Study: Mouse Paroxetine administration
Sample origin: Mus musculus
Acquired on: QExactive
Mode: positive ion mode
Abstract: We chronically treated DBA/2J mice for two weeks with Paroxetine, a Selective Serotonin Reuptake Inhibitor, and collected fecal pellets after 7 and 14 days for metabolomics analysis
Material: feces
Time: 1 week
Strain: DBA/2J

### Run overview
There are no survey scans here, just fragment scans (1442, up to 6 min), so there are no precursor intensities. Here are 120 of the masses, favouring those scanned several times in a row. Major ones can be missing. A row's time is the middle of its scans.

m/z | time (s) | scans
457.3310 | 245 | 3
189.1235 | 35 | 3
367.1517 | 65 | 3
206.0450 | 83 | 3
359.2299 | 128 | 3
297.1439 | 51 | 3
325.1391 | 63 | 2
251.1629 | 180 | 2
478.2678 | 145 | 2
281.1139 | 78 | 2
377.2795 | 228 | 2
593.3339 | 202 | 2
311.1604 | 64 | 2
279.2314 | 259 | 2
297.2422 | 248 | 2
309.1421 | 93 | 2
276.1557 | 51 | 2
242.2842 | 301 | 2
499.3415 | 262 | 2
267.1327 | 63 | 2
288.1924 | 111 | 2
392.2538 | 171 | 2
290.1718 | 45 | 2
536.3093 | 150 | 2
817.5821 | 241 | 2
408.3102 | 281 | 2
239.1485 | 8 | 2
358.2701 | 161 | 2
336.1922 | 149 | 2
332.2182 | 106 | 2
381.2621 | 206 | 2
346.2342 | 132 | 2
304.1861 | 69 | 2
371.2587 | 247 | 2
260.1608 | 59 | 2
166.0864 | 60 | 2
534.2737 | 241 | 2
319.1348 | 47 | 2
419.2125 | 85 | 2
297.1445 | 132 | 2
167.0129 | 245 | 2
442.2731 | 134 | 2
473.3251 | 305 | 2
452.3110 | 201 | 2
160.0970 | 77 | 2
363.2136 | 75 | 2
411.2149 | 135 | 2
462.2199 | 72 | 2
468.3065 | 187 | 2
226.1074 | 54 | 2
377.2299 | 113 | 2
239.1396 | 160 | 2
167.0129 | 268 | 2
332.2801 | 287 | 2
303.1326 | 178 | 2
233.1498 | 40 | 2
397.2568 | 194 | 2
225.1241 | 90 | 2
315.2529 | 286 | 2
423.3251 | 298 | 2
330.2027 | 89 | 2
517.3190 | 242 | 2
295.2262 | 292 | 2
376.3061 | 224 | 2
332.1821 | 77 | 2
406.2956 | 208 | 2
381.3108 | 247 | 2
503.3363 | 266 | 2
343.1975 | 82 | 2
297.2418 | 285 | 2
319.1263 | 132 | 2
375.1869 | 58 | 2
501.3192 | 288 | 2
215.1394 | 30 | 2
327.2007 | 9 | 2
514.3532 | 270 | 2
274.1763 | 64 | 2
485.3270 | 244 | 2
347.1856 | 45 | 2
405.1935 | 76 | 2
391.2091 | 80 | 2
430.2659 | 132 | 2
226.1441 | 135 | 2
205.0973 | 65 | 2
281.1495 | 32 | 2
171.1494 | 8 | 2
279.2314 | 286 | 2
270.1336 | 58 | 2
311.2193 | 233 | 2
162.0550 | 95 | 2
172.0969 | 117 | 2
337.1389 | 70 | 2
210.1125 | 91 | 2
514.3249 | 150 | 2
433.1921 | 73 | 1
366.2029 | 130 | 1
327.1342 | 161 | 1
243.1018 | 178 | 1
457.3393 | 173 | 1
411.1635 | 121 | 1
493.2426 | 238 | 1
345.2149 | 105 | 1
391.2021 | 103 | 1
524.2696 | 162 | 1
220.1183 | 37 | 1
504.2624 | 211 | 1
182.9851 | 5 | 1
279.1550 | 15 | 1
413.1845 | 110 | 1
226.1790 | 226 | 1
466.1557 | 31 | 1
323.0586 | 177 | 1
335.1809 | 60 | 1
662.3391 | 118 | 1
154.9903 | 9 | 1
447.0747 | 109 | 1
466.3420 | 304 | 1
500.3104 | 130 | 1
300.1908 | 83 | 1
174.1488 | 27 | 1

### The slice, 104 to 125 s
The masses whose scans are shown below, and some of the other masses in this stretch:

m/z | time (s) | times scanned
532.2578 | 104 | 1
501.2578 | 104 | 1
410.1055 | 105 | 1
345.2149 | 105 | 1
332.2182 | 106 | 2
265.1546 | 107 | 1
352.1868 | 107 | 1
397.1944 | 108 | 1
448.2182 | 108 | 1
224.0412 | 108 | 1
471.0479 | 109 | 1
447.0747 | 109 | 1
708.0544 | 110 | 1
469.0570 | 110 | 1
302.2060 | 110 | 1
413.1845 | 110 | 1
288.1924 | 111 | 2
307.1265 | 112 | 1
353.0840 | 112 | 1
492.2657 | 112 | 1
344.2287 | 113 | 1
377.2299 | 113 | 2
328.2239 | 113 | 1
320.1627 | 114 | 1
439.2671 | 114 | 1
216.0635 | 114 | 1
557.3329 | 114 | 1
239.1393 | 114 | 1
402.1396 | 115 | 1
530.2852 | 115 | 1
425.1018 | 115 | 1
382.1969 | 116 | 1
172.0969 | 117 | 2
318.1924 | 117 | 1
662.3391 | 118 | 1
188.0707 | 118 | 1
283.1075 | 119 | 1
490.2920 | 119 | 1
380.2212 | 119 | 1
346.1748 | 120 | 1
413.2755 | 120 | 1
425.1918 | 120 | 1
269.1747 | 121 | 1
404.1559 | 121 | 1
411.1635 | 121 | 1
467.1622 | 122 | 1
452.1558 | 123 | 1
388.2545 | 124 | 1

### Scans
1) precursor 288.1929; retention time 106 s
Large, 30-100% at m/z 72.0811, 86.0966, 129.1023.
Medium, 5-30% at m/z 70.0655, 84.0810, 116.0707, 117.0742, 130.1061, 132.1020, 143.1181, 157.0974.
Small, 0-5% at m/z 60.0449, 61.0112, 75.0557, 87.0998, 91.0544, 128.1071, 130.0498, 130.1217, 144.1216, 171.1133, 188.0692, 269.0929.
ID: Likely formula C13H25N3O4 ([M+H]+, ion C13H26N3O4+). (p = 0.96). Likely class: Carboxylic acids and derivatives.
Candidates for C13H25N3O4 [M+H]+, with the chance of each:
  Gly-Val-Leu, CC(C)CC(NC(=O)C(NC(=O)CN)C(C)C)C(=O)O 32%
  Gly-Val-Ile, CCC(C)C(NC(=O)C(NC(=O)CN)C(C)C)C(=O)O 7%
  other 61%
Annotated peaks:
  157.0974 = C7H13N2O2+
  143.1181 = C7H15N2O+
  132.1020 = C6H14NO2+
  129.1023 = C6H13N2O+
  128.1071 = C7H14NO+
  116.0707 = C5H10NO2+
  86.0966 = C5H12N+
  84.0810 = C5H10N+
  72.0811 = C4H10N+
  70.0655 = C4H8N+

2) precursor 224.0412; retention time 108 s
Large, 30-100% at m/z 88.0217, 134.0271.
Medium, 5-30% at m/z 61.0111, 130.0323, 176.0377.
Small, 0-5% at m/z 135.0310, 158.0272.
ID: [M+H]+ of C7H13NO3S2; best candidate, uncertain: 2-acetamido-3-(methylsulfanylmethylsulfanyl)propanoic acid, CSCSCC(NC(C)=O)C(=O)O. (p = 0.68). Likely class: Carboxylic acids and derivatives.
Candidates for C7H13NO3S2 [M+H]+, with the chance of each:
  2-acetamido-3-(methylsulfanylmethylsulfanyl)propanoic acid, CSCSCC(NC(C)=O)C(=O)O 68%
  other 32%
Annotated peaks:
  176.0377 = C6H10NO3S+
  134.0271 = C4H8NO2S+
  130.0323 = C5H8NOS+
  88.0217 = C3H6NS+
  61.0111 = C2H5S+

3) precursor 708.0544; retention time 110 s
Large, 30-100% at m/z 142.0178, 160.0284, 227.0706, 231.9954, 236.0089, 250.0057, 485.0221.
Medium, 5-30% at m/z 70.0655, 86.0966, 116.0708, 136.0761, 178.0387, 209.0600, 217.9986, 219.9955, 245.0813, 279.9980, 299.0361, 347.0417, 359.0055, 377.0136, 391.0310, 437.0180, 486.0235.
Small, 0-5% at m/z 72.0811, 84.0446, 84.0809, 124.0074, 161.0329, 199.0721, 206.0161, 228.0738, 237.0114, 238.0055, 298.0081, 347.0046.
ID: Fragments with one fitting formula: 136.0761 C8H10NO+, 116.0708 C5H10NO2+, 86.0966 C5H12N+, 70.0655 C4H8N+. Formula: undetermined. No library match.

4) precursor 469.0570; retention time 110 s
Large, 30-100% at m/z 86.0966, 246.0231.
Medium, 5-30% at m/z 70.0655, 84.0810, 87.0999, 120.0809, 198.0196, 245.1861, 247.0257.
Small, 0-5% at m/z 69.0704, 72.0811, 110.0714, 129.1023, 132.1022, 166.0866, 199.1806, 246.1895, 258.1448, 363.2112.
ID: Appears at about the same time as scan 2, and the two masses fit one molecule, C7H13NO3S2, as [M+H]+ there and [2M+Na]+ here. Without that clue: Fragments with one fitting formula: 120.0809 C8H10N+, 86.0966 C5H12N+, 84.0810 C5H10N+, 70.0655 C4H8N+. Possible markers: 86.0966 (leucine or isoleucine immonium). Formula: undetermined. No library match.

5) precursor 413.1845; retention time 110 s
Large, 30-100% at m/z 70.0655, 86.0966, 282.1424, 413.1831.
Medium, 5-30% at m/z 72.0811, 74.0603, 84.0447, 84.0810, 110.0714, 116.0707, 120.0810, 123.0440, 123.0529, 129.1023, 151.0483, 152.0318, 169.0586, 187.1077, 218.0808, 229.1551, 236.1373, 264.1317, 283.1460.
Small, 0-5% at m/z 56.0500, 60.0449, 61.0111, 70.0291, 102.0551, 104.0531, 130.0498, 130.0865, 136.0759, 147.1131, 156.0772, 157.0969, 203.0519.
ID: Fragments with one fitting formula: 130.0498 C5H8NO3+, 120.0810 C8H10N+, 116.0707 C5H10NO2+, 102.0551 C4H8NO2+, 86.0966 C5H12N+, 84.0810 C5H10N+, 84.0447 C4H6NO+, 74.0603 C3H8NO+, 72.0811 C4H10N+, 70.0655 C4H8N+. Possible markers: 86.0966 (leucine or isoleucine immonium), 84.0810 (lysine or pipecolate immonium), 70.0655 (proline immonium). Candidate ion formulas, none certain: C19H30N2O6P+, score 0.21. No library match.

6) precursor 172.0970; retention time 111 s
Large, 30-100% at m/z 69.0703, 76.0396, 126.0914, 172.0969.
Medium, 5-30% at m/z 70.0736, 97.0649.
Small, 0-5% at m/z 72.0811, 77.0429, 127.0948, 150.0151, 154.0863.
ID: Composition C8H14NO3+; not identified further. (p = 1.00). Likely class: Carboxylic acids and derivatives.
Annotated peaks:
  172.0969 = C8H14NO3+ (precursor)
  126.0914 = C7H12NO+
  97.0649 = C6H9O+
  76.0396 = C2H6NO2+
  69.0703 = C5H9+

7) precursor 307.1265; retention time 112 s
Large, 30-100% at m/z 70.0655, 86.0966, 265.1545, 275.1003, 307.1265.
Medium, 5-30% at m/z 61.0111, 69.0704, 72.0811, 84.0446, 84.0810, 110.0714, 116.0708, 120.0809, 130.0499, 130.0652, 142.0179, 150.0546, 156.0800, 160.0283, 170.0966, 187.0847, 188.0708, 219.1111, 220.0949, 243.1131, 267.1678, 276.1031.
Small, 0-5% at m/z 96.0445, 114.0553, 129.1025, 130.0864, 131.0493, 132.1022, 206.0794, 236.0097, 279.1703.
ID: Ion formula probably C13H20N2NaO5+. (p = 0.53).
Annotated peaks:
  307.1265 = C13H20N2NaO5+ (precursor)
  275.1003 = C12H16N2NaO4+
  220.0949 = C10H15NNaO3+
  219.1111 = C10H16N2NaO2+
  188.0708 = C11H10NO2+
  187.0847 = C9H12N2NaO+
  170.0966 = C12H12N+
  156.0800 = C11H10N+
  150.0546 = C8H8NO2+
  132.1022 = C6H14NO2+
  131.0493 = C9H7O+
  130.0864 = C6H12NO2+
  130.0652 = C9H8N+
  130.0499 = C5H8NO3+
  129.1025 = C6H13N2O+
  120.0809 = C8H10N+
  116.0708 = C5H10NO2+
  96.0445 = C5H6NO+
  86.0966 = C5H12N+
  84.0810 = C5H10N+
  84.0446 = C4H6NO+
  72.0811 = C4H10N+
  70.0655 = C4H8N+
  69.0704 = C5H9+

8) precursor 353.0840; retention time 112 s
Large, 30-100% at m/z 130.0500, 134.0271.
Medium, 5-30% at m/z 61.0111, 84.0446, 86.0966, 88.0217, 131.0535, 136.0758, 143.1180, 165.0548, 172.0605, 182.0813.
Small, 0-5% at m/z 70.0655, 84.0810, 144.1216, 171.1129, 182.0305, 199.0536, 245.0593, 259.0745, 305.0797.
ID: Likely formula C12H20N2O6S2 ([M+H]+, ion C12H21N2O6S2+). (p = 0.96). Likely class: Carboxylic acids and derivatives.
Candidates for C12H20N2O6S2 [M+H]+, with the chance of each:
  CSCSCC(NC(=O)CCC(NC(C)=O)C(=O)O)C(=O)O (in silico) 17%
  other 83%
Annotated peaks:
  259.0745 = C10H15N2O4S+
  182.0813 = C9H12NO3+
  182.0305 = C5H12NO2S2+
  172.0605 = C7H10NO4+
  171.1129 = C8H15N2O2+
  165.0548 = C9H9O3+
  143.1180 = C7H15N2O+
  136.0758 = C8H10NO+
  134.0271 = C4H8NO2S+
  130.0500 = C5H8NO3+
  88.0217 = C3H6NS+
  86.0966 = C5H12N+
  84.0446 = C4H6NO+
  61.0111 = C2H5S+

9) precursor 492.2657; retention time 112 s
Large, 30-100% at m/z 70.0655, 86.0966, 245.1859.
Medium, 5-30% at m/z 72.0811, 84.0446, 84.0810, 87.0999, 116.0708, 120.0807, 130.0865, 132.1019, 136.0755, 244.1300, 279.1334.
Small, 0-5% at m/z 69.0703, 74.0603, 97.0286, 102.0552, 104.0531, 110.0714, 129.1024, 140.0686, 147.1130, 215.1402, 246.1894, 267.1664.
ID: Composition C20H38N5O9+; not identified further. This ion alone may not settle the call. (p = 0.91).
Annotated peaks:
  245.1859 = C12H25N2O3+
  244.1300 = C10H18N3O4+
  136.0755 = C8H10NO+
  132.1019 = C6H14NO2+
  130.0865 = C6H12NO2+
  129.1024 = C6H13N2O+
  120.0807 = C8H10N+
  116.0708 = C5H10NO2+
  110.0714 = C5H8N3+
  86.0966 = C5H12N+
  84.0810 = C5H10N+
  84.0446 = C4H6NO+
  72.0811 = C4H10N+
  70.0655 = C4H8N+

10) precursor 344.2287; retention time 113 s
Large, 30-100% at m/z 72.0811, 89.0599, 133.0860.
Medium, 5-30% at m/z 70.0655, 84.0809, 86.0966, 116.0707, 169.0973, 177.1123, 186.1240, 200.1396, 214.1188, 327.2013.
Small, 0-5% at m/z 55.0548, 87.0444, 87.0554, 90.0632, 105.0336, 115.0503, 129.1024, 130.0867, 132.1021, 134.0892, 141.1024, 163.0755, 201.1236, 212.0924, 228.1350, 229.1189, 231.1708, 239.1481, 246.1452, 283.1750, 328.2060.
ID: Composition C14H34NO8+; not identified further. (p = 1.00). Likely class: Organooxygen compounds.
Annotated peaks:
  327.2013 = C14H31O8+
  177.1123 = C8H17O4+
  163.0755 = C10H11O2+
  133.0860 = C6H13O3+
  105.0336 = C7H5O+
  89.0599 = C4H9O2+

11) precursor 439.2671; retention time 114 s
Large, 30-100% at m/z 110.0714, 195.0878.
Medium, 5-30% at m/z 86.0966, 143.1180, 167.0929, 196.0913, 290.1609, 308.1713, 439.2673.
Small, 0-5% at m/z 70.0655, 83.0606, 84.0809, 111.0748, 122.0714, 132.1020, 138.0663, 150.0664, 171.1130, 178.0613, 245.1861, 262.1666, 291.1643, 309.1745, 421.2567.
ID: Likely formula C20H34N6O5 ([M+H]+, ion C20H35N6O5+). (p = 0.99). Likely class: Polypeptides.
Annotated peaks:
  439.2673 = C20H35N6O5+ (precursor)
  421.2567 = C20H33N6O4+
  308.1713 = C14H22N5O3+
  290.1609 = C14H20N5O2+
  195.0878 = C8H11N4O2+
  171.1130 = C8H15N2O2+
  167.0929 = C7H11N4O+
  150.0664 = C7H8N3O+
  143.1180 = C7H15N2O+
  110.0714 = C5H8N3+
  86.0966 = C5H12N+

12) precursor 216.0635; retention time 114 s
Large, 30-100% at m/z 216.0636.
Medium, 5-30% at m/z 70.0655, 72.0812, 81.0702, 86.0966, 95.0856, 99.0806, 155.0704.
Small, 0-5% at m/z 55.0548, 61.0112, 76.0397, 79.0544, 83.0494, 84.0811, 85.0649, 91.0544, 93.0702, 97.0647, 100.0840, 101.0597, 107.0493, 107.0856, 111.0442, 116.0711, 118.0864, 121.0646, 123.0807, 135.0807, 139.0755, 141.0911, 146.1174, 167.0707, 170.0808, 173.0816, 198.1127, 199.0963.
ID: Ion formula probably C10H11NNaO3+. This ion alone may not settle the call.

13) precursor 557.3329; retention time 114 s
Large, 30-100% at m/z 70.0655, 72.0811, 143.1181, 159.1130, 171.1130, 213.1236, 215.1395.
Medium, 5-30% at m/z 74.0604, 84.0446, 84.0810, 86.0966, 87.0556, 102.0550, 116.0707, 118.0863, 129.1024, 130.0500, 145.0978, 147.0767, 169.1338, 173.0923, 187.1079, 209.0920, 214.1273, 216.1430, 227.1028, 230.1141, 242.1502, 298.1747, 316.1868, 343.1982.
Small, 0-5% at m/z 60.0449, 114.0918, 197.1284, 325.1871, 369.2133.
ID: Likely formula C25H44N6O8 ([M+H]+, ion C25H45N6O8+). (p = 0.96).
Annotated peaks:
  369.2133 = C17H29N4O5+
  343.1982 = C15H27N4O5+
  316.1868 = C14H26N3O5+
  242.1502 = C11H20N3O3+
  230.1141 = C9H16N3O4+
  227.1028 = C10H15N2O4+
  215.1395 = C10H19N2O3+
  213.1236 = C10H17N2O3+
  209.0920 = C10H13N2O3+
  197.1284 = C10H17N2O2+
  187.1079 = C8H15N2O3+
  173.0923 = C7H13N2O3+
  171.1130 = C8H15N2O2+
  169.1338 = C9H17N2O+
  159.1130 = C7H15N2O2+
  147.0767 = C5H11N2O3+
  145.0978 = C6H13N2O2+
  143.1181 = C7H15N2O+
  130.0500 = C5H8NO3+
  129.1024 = C6H13N2O+
  118.0863 = C5H12NO2+
  116.0707 = C5H10NO2+
  114.0918 = C6H12NO+
  102.0550 = C4H8NO2+
  87.0556 = C3H7N2O+
  86.0966 = C5H12N+
  84.0810 = C5H10N+
  84.0446 = C4H6NO+
  74.0604 = C3H8NO+
  72.0811 = C4H10N+
  70.0655 = C4H8N+

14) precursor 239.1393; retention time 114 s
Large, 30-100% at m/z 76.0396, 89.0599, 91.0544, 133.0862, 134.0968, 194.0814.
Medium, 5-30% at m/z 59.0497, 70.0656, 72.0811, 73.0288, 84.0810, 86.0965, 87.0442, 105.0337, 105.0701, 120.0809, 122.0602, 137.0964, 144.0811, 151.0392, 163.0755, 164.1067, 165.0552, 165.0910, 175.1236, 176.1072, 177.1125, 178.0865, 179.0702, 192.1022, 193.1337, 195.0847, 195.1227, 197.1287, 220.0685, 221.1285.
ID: Ion formula probably C12H19N2O3+. (p = 0.84).
Candidates for C12H18N2O3 [M+H]+, with the chance of each:
  Secobarbital, C=CCC1(C(C)CCC)C(O)=NC(=O)N=C1O 26%
  other 74%
Annotated peaks:
  221.1285 = C12H17N2O2+
  197.1287 = C10H17N2O2+
  194.0814 = C10H12NO3+
  193.1337 = C11H17N2O+
  192.1022 = C11H14NO2+
  179.0702 = C10H11O3+
  178.0865 = C10H12NO2+
  176.1072 = C11H14NO+
  175.1236 = C11H15N2+
  165.0910 = C10H13O2+
  165.0552 = C9H9O3+
  164.1067 = C10H14NO+
  163.0755 = C10H11O2+
  151.0392 = C8H7O3+
  144.0811 = C10H10N+
  137.0964 = C9H13O+
  134.0968 = C9H12N+
  122.0602 = C7H8NO+
  120.0809 = C8H10N+
  105.0701 = C8H9+
  105.0337 = C7H5O+
  91.0544 = C7H7+
  87.0442 = C4H7O2+
  86.0965 = C5H12N+
  84.0810 = C5H10N+
  76.0396 = C2H6NO2+
  73.0288 = C3H5O2+
  72.0811 = C4H10N+
  70.0656 = C4H8N+
  59.0497 = C3H7O+

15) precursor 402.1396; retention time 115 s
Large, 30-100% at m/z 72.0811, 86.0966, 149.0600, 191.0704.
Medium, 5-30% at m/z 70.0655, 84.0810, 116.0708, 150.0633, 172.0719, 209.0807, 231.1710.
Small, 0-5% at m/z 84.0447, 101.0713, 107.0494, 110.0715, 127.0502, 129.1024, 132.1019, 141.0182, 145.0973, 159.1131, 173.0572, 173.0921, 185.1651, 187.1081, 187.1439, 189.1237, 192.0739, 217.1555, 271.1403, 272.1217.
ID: Fragments with one fitting formula: 116.0708 C5H10NO2+, 86.0966 C5H12N+, 84.0810 C5H10N+, 72.0811 C4H10N+, 70.0655 C4H8N+. Possible markers: 86.0966 (leucine or isoleucine immonium). Formula: undetermined. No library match.

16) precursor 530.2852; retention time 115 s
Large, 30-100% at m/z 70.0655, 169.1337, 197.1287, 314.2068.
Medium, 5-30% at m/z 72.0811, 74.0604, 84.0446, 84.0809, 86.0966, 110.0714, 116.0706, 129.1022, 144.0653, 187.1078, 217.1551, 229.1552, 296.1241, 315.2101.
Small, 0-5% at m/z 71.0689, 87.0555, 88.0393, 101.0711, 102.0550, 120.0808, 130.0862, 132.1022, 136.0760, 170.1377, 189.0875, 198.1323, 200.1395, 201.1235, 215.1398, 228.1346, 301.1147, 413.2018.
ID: Likely formula C23H39N5O9 ([M+H]+, ion C23H40N5O9+). (p = 0.95). Likely class: Polypeptides.
Annotated peaks:
  314.2068 = C15H28N3O4+
  301.1147 = C11H17N4O6+
  296.1241 = C13H18N3O5+
  229.1552 = C11H21N2O3+
  217.1551 = C10H21N2O3+
  215.1398 = C10H19N2O3+
  200.1395 = C9H18N3O2+
  197.1287 = C10H17N2O2+
  189.0875 = C7H13N2O4+
  187.1078 = C8H15N2O3+
  169.1337 = C9H17N2O+
  144.0653 = C6H10NO3+
  129.1022 = C6H13N2O+
  120.0808 = C8H10N+
  116.0706 = C5H10NO2+
  110.0714 = C5H8N3+
  101.0711 = C4H9N2O+
  86.0966 = C5H12N+
  84.0809 = C5H10N+
  84.0446 = C4H6NO+
  74.0604 = C3H8NO+
  72.0811 = C4H10N+
  70.0655 = C4H8N+

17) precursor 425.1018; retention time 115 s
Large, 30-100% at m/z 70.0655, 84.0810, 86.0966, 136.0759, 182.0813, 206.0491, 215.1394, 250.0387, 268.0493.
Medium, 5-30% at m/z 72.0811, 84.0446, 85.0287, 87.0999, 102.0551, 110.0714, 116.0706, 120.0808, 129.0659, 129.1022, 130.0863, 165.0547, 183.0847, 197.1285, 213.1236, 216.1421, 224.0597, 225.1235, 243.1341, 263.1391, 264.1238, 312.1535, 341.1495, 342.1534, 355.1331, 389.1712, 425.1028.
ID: Fragments with one fitting formula: 129.0659 C5H9N2O2+, 120.0808 C8H10N+, 116.0706 C5H10NO2+, 102.0551 C4H8NO2+, 86.0966 C5H12N+, 85.0287 C4H5O2+, 84.0810 C5H10N+, 84.0446 C4H6NO+, 72.0811 C4H10N+, 70.0655 C4H8N+. Possible markers: 120.0808 (phenylalanine immonium), 86.0966 (leucine or isoleucine immonium), 84.0810 (lysine or pipecolate immonium). Candidate ion formulas, none certain: C18H21N2O8S+, score 0.37. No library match.

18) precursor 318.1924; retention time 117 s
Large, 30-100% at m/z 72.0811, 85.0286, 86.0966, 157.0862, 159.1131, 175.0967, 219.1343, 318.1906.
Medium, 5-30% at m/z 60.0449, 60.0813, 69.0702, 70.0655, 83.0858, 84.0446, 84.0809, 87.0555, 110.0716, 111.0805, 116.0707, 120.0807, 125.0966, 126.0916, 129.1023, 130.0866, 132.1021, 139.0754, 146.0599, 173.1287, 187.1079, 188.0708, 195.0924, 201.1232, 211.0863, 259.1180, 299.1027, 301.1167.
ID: [M+H]+ of CAR 8:1;O2, C15H27NO6 (rule-based lipid annotation). Only the carbons, unsaturation and extra oxygens of the chain are known.
Annotated peaks:
  318.1906 = C15H28NO6+ (precursor)
  259.1180 = C12H19O6+
  175.0967 = C8H15O4+
  157.0862 = C8H13O3+
  146.0599 = C9H8NO+
  139.0754 = C8H11O2+
  132.1021 = C6H14NO2+
  130.0866 = C6H12NO2+
  126.0916 = C7H12NO+
  125.0966 = C8H13O+
  120.0807 = C8H10N+
  116.0707 = C5H10NO2+
  111.0805 = C7H11O+
  86.0966 = C5H12N+
  85.0286 = C4H5O2+
  84.0809 = C5H10N+
  84.0446 = C4H6NO+
  83.0858 = C6H11+
  72.0811 = C4H10N+
  70.0655 = C4H8N+
  69.0702 = C5H9+
  60.0813 = C3H10N+
  60.0449 = C2H6NO+

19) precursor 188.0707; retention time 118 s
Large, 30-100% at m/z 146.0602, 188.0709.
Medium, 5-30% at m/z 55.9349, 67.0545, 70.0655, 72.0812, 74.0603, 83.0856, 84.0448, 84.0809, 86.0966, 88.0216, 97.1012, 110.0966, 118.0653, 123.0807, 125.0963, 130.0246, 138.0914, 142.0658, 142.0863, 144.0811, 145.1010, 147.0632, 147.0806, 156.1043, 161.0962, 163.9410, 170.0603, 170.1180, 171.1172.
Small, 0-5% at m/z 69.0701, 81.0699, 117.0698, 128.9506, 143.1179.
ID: Composition C11H10NO2+; not identified further. May be an in-source fragment. (p = 0.99).
Annotated peaks:
  188.0709 = C11H10NO2+ (precursor)
  170.0603 = C11H8NO+
  146.0602 = C9H8NO+
  144.0811 = C10H10N+
  142.0658 = C10H8N+
  118.0653 = C8H8N+
  117.0698 = C9H9+
  84.0448 = C4H6NO+
  67.0545 = C5H7+

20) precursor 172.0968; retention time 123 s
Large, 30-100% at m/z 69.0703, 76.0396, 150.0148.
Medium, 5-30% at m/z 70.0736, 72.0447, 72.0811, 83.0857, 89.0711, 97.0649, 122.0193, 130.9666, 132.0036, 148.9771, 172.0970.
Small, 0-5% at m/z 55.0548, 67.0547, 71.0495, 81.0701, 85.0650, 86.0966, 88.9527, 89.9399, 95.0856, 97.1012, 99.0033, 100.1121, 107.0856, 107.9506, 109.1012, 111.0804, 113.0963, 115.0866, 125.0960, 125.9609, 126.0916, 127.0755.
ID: Composition C8H14NO3+; not identified further. (p = 1.00). Likely class: Carboxylic acids and derivatives.
Annotated peaks:
  172.0970 = C8H14NO3+ (precursor)
  126.0916 = C7H12NO+
  97.0649 = C6H9O+
  83.0857 = C6H11+
  76.0396 = C2H6NO2+
  72.0811 = C4H10N+
  72.0447 = C3H6NO+
  69.0703 = C5H9+

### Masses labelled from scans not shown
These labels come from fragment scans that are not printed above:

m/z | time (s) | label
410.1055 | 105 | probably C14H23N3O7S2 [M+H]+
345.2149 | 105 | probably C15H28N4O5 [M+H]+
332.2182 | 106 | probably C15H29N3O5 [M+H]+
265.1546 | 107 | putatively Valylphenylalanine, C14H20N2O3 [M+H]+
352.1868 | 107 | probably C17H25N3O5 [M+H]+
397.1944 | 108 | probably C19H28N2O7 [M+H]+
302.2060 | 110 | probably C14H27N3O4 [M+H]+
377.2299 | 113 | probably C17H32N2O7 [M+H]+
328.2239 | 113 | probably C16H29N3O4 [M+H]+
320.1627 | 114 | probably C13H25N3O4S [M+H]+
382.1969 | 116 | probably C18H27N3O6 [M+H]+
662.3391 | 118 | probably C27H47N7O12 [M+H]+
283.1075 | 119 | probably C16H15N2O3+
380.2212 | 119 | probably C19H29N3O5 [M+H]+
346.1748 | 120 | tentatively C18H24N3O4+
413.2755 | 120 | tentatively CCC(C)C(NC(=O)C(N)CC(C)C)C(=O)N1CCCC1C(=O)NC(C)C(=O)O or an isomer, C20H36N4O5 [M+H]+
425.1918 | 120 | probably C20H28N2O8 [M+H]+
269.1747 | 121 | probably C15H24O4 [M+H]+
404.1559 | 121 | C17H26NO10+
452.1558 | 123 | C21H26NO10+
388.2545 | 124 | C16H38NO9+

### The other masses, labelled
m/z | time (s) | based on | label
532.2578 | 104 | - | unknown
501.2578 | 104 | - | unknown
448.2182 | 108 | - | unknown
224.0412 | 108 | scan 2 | tentatively 2-acetamido-3-(methylsulfanylmethylsulfanyl)propanoic acid, C7H13NO3S2 [M+H]+
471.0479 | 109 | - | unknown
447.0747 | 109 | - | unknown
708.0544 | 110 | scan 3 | unknown
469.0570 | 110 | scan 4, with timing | probably [2M+Na]+ of the molecule that gives 224.0412 (C7H13NO3S2)
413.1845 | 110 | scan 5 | unknown
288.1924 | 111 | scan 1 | probably C13H25N3O4 [M+H]+
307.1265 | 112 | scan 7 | tentatively C13H20N2NaO5+
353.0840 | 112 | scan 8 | probably C12H20N2O6S2 [M+H]+
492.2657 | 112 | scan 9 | probably C20H38N5O9+
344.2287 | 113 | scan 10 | C14H34NO8+
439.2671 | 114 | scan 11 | probably C20H34N6O5 [M+H]+
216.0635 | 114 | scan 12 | tentatively C10H11NNaO3+
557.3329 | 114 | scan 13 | probably C25H44N6O8 [M+H]+
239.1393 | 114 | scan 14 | tentatively C12H19N2O3+
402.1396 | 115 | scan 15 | unknown
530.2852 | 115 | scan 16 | probably C23H39N5O9 [M+H]+
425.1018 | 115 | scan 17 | unknown
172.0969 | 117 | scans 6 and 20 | C8H14NO3+
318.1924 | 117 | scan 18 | CAR 8:1;O2, C15H27NO6 [M+H]+
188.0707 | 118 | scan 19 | C11H10NO2+
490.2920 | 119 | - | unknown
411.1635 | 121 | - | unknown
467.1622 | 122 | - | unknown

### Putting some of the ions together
- At 108 s, 2 masses probably come from one molecule, tentatively 2-acetamido-3-(methylsulfanylmethylsulfanyl)propanoic acid (C7H13NO3S2): 224.0412 [M+H]+ and 469.0570 [2M+Na]+.